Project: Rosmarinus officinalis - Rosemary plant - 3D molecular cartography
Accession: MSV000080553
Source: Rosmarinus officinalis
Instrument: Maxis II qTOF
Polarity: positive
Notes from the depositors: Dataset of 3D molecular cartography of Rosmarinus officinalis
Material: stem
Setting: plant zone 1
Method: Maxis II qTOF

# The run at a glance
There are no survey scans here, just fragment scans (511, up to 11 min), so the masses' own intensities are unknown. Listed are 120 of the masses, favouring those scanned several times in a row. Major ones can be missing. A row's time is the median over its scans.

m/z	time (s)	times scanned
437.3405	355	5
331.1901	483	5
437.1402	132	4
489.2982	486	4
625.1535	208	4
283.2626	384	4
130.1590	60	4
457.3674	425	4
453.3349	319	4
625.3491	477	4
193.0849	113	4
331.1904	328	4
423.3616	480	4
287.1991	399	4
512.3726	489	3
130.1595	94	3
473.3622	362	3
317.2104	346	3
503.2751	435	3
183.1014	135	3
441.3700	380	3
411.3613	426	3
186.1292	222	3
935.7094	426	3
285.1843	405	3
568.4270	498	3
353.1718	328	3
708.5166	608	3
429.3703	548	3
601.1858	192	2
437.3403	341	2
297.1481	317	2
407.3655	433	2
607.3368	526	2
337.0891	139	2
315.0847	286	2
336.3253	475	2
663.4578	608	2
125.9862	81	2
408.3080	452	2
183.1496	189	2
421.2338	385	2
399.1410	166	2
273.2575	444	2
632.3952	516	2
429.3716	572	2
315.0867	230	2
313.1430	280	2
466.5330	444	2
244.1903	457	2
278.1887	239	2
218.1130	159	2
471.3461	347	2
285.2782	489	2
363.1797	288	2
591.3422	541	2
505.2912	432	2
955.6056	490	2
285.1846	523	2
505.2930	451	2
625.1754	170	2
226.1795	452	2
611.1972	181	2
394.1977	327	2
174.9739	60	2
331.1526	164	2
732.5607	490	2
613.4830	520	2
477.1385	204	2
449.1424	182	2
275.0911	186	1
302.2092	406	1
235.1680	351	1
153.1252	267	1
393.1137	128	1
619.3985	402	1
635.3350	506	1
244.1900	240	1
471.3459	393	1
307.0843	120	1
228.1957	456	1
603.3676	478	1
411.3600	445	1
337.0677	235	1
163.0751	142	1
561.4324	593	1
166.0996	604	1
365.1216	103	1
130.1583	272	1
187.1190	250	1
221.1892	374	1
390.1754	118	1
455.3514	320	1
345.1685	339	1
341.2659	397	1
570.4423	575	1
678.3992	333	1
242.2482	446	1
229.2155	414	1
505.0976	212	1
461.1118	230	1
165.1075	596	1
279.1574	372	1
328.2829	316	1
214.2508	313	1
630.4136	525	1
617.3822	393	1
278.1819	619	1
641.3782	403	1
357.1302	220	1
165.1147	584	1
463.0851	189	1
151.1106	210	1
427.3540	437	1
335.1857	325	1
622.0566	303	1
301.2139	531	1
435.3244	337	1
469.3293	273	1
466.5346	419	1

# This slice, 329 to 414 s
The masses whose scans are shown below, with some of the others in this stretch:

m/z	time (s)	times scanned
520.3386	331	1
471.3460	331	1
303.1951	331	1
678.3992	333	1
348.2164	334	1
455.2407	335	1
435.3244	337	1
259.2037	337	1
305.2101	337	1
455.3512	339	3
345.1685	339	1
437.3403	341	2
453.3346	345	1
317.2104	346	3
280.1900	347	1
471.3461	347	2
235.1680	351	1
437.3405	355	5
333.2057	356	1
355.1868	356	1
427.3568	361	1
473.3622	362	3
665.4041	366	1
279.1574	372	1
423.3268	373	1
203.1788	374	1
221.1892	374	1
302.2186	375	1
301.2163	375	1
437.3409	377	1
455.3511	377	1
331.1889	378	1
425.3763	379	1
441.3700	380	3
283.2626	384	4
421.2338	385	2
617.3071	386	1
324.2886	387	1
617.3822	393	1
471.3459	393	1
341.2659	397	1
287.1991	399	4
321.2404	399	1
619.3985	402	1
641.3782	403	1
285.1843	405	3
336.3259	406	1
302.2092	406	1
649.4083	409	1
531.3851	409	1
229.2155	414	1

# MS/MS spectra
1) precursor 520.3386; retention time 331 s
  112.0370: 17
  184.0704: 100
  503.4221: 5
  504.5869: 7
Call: Ion formula C26H51NO7P+; adduct and structure open. This scan alone may not settle the call.

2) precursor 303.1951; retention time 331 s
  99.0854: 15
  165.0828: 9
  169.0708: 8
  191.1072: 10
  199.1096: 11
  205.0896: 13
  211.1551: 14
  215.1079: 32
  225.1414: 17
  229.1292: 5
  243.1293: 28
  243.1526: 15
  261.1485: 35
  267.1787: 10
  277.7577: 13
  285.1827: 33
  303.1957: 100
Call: Likely formula C19H26O3 ([M+H]+, ion C19H27O3+).

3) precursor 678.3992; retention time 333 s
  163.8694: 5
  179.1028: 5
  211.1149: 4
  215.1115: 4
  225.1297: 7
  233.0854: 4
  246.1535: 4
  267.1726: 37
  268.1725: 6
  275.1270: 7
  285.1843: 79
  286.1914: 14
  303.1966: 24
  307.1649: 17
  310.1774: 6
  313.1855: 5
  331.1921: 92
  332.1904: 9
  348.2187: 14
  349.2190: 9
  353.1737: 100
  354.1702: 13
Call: [2M+NH4]+ of C20H26O4; a weak lead is Carnosol, CC(C)c1cc2c(c(O)c1O)C13CCCC(C)(C)C1CC2OC3=O or something close to it. Class: Prenol lipids. This ion alone may not settle the call.
Assigned peaks:
  354.1702 = C21H24NO4+
  353.1737 = C22H25O4+
  331.1921 = C23H25NO+•
  313.1855 = C13H29O8+
  303.1966 = C22H25N+•
  286.1914 = C19H26O2+•
  285.1843 = C19H25O2+
  275.1270 = C16H19O4+
  267.1726 = C19H23O+

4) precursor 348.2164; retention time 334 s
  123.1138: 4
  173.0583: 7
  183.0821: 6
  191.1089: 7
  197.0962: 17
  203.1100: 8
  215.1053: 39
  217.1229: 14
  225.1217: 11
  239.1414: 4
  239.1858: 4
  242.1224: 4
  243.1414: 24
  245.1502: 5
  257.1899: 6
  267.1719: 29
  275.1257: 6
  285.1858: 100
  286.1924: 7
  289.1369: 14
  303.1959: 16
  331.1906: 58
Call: Elutes with scan 3, and the two masses fit one molecule, C20H26O4, as [2M+NH4]+ there and [M+NH4]+ here. Likely Carnosol, CC(C)c1cc2c(c(O)c1O)C13CCCC(C)(C)C1CC2OC3=O or a close isomer (C20H26O4, [M+NH4]+).
Ranked candidates for C20H26O4 [M+NH4]+:
  Carnosol, CC(C)c1cc2c(c(O)c1O)C13CCCC(C)(C)C1CC2OC3=O (49%)
  CC(C)c1cc(O)c2c(c1O)C1CC3C(C)(C)CCCC23C(=O)O1 (12%)
  CC(C)c1c(O)cc2c(c1O)C1CC3C(C)(C)CCCC23C(=O)O1 (5%)
  not listed (34%)
Assigned peaks:
  331.1906 = C20H27O4+
  303.1959 = C19H27O3+
  285.1858 = C19H25O2+
  275.1257 = C16H19O4+
  257.1899 = C18H25O+
  239.1414 = C17H19O+
  217.1229 = C14H17O2+
  215.1053 = C14H15O2+
  173.0583 = C11H9O2+

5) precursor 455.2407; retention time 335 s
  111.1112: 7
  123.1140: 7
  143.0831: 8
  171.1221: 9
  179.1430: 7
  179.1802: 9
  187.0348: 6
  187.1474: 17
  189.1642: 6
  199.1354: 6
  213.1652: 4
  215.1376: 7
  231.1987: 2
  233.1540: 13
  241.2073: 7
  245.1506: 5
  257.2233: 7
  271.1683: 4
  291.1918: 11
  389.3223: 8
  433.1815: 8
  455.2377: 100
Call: Ion formula probably C25H36NaO6+. This scan alone may not settle the call.
Assigned peaks:
  455.2377 = C25H36NaO6+ (precursor)
  291.1918 = C16H28NaO3+
  271.1683 = C18H23O2+
  245.1506 = C14H22NaO2+
  233.1540 = C15H21O2+
  189.1642 = C14H21+
  187.1474 = C14H19+
  179.1430 = C12H19O+

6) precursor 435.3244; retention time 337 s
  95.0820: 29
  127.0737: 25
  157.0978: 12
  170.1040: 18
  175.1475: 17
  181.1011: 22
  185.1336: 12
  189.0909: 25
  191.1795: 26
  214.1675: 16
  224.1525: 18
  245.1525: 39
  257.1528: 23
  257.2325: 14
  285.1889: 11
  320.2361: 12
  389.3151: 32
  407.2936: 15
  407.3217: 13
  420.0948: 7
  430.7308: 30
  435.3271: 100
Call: Ion formula probably C30H43O2+.

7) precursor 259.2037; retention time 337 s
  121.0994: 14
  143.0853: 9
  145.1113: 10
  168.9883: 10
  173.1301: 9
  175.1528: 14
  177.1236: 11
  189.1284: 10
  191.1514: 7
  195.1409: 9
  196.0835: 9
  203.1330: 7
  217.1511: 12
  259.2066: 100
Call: Ion formula probably C18H27O+. This scan alone may not settle the call.

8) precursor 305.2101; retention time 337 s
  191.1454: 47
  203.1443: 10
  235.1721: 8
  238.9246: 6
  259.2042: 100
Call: Ion formula C19H29O3+; adduct and structure open.
Assigned peaks:
  259.2042 = C18H27O+

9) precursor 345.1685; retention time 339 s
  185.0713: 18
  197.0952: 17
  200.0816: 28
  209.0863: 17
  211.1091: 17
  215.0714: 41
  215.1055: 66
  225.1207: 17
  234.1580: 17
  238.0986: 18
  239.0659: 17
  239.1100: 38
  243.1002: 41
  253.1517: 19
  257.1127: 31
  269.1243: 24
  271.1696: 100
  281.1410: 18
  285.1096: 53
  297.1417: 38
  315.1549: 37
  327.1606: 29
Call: Ion formula C20H25O5+; adduct and structure open.

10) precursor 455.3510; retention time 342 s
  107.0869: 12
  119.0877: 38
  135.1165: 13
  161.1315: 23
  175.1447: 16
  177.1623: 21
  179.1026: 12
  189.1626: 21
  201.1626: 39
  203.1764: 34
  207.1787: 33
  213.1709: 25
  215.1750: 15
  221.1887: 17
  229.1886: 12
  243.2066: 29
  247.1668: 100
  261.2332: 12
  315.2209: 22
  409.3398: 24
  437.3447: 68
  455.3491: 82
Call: Ion formula C30H47O3+; adduct and structure open. Some main peaks are unassigned, so the spectrum may be mixed.

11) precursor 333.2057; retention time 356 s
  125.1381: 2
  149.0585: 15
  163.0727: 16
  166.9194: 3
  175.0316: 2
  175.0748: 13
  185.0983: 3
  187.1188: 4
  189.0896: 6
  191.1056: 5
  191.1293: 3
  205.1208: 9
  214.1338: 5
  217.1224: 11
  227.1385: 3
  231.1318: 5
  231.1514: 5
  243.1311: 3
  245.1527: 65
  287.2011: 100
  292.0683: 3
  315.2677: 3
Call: Tentative: Carnosic acid (C20H28O4, [M+H]+), CC(C)c1cc2c(c(O)c1O)C1(C(=O)O)CCCC(C)(C)C1CC2, or a close isomer.
Assigned peaks:
  287.2011 = C19H27O2+
  245.1527 = C16H21O2+
  217.1224 = C14H17O2+
  205.1208 = C13H17O2+
  191.1056 = C12H15O2+
  175.0748 = C11H11O2+
  149.0585 = C9H9O2+

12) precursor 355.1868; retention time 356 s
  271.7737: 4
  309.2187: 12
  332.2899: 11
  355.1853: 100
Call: Comes out with scan 11, and the two masses fit one molecule, C20H28O4, as [M+H]+ there and [M+Na]+ here. So this ion is probably C20H28NaO4+.

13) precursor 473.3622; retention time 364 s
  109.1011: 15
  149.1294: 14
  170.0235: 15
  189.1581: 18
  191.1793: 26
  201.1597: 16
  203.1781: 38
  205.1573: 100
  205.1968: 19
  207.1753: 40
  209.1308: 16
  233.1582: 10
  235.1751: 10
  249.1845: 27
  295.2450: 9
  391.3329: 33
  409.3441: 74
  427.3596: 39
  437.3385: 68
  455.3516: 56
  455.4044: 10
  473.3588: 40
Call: Ion formula C30H49O4+; adduct and structure open. Class: Prenol lipids.
Ranked candidates for C30H48O4 [M+H]+:
  Echinocystic acid, CC1(C)CCC2(C(=O)O)C(O)CC3(C)C(=CCC4C5(C)CCC(O)C(C)(C)C5CCC43C)C2C1 (26%)
  Pomolic acid, CC1CCC2(C(=O)O)CCC3(C)C(=CCC4C5(C)CCC(O)C(C)(C)C5CCC43C)C2C1(C)O (19%)
  Corosolic acid, CC1CCC2(C(=O)O)CCC3(C)C(=CCC4C5(C)CC(O)C(O)C(C)(C)C5CCC43C)C2C1C (11%)
  Maslinic acid, CC1(C)CCC2(C(=O)O)CCC3(C)C(=CCC4C5(C)CC(O)C(O)C(C)(C)C5CCC43C)C2C1 (10%)
  not listed (34%)
Assigned peaks:
  473.3588 = C30H49O4+ (precursor)
  455.3516 = C30H47O3+
  437.3385 = C30H45O2+
  409.3441 = C29H45O+
  391.3329 = C29H43+
  249.1845 = C16H25O2+
  209.1308 = C16H17+
  205.1573 = C14H21O+
  203.1781 = C15H23+
  191.1793 = C14H23+
  109.1011 = C8H13+

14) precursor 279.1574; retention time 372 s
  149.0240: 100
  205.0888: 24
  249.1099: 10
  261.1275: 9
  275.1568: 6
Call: Ion formula probably C16H23O4+. This scan alone may not settle the call.

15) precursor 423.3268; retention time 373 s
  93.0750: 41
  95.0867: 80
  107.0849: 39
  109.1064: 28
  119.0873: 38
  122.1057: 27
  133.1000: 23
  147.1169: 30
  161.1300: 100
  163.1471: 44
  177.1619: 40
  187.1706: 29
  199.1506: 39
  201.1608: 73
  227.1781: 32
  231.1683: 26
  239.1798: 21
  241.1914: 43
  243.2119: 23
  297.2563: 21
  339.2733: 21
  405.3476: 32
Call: Ion formula probably C29H43O2+.

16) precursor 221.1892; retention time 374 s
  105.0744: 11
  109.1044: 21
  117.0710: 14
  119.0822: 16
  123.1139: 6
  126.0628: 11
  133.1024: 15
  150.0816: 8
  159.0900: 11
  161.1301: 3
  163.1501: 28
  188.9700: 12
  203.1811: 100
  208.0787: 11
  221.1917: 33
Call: Ion formula C15H25O+; adduct and structure open.

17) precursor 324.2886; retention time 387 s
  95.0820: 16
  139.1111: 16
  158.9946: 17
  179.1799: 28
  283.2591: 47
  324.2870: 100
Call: Ion formula probably C20H38NO2+.

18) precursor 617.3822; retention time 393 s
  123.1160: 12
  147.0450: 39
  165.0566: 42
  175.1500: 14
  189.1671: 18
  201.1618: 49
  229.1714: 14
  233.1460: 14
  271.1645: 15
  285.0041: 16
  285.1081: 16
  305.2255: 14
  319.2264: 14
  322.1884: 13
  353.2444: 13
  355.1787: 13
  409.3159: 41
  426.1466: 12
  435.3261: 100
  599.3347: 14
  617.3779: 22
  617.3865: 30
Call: Ion formula probably C39H53O6+. This scan alone may not settle the call.

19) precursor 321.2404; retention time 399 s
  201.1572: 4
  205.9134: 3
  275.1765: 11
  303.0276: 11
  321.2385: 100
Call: Ion formula probably C18H34NaO3+. This ion alone may not settle the call.

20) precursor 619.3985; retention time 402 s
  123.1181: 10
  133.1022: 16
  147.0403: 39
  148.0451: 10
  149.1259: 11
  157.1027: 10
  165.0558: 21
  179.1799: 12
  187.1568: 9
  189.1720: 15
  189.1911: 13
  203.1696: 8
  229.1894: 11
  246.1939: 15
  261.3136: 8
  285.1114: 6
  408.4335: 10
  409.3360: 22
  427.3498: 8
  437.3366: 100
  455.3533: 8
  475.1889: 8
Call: Ion formula probably C39H55O6+. This scan alone may not settle the call. Some main peaks are unassigned, so the spectrum may be mixed.

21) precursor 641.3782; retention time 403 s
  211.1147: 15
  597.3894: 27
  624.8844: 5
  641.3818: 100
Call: Ion formula probably C39H54NaO6+. This ion alone may not settle the call.
Assigned peaks:
  641.3818 = C39H54NaO6+ (precursor)
  597.3894 = C38H54NaO4+

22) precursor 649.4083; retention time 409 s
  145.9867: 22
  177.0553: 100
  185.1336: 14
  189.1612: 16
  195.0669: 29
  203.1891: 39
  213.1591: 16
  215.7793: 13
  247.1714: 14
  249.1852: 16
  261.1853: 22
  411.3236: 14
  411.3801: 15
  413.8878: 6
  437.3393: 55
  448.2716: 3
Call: Ion formula probably C40H57O7+.

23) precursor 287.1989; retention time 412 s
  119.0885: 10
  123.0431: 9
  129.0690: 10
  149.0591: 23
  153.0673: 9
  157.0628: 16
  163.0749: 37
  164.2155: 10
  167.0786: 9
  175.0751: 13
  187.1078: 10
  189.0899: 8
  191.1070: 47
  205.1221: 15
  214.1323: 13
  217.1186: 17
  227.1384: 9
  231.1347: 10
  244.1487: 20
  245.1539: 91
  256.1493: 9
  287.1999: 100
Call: Ion formula C19H27O2+; adduct and structure open. This scan alone may not settle the call.
Assigned peaks:
  287.1999 = C19H27O2+ (precursor)
  245.1539 = C16H21O2+
  205.1221 = C13H17O2+
  191.1070 = C12H15O2+
  189.0899 = C12H13O2+
  175.0751 = C11H11O2+
  163.0749 = C10H11O2+
  149.0591 = C9H9O2+
  129.0690 = C10H9+
  123.0431 = C7H7O2+

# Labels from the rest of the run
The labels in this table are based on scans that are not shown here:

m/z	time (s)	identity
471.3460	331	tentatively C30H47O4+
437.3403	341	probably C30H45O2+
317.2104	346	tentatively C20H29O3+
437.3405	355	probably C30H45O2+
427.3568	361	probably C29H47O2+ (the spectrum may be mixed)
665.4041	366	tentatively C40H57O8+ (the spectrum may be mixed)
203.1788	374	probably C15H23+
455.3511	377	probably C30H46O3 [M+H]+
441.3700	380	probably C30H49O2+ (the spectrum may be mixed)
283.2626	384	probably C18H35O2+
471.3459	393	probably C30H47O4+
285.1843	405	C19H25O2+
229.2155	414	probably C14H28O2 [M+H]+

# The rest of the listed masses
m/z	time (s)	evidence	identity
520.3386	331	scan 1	probably C26H51NO7P+
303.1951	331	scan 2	probably C19H26O3 [M+H]+
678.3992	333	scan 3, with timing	probably [2M+NH4]+ of the molecule that gives 348.2164 (likely Carnosol or an isomer)
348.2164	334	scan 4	likely Carnosol or an isomer, C20H26O4 [M+NH4]+
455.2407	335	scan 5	tentatively C25H36NaO6+
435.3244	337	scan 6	tentatively C30H43O2+
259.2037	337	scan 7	tentatively C18H27O+
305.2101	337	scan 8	C19H29O3+
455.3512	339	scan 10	probably C30H47O3+ (the spectrum may be mixed)
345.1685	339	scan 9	probably C20H25O5+
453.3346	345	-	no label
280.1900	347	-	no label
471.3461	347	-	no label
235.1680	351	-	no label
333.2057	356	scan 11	tentatively Carnosic acid or an isomer, C20H28O4 [M+H]+
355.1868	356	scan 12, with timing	probably [M+Na]+ of the molecule that gives 333.2057 (tentatively Carnosic acid or an isomer)
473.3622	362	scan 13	C30H49O4+
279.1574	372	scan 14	tentatively C16H23O4+
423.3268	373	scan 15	tentatively C29H43O2+
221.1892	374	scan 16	probably C15H25O+
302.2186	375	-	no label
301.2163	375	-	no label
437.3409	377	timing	probably [M+H-H2O]+ of the molecule that gives 455.3511 (C30H46O3)
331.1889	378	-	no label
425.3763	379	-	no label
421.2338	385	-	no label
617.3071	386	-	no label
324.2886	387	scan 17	tentatively C20H38NO2+
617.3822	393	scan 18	tentatively C39H53O6+
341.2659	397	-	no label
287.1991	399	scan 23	probably C19H27O2+
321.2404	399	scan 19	tentatively C18H34NaO3+
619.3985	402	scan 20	tentatively C39H55O6+ (the spectrum may be mixed)
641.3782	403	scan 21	tentatively C39H54NaO6+
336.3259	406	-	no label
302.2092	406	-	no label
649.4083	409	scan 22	tentatively C40H57O7+
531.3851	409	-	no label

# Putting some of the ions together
- At 334 s, 2 masses probably come from one molecule, likely Carnosol or an isomer (C20H26O4): 348.2164 [M+NH4]+ and 678.3992 [2M+NH4]+.
- At 356 s, 2 masses probably come from one molecule, tentatively Carnosic acid or an isomer (C20H28O4): 333.2057 [M+H]+ and 355.1868 [M+Na]+.
- At 377 s, 2 masses probably come from one molecule, C30H46O3: 455.3511 [M+H]+ and 437.3409 [M+H-H2O]+.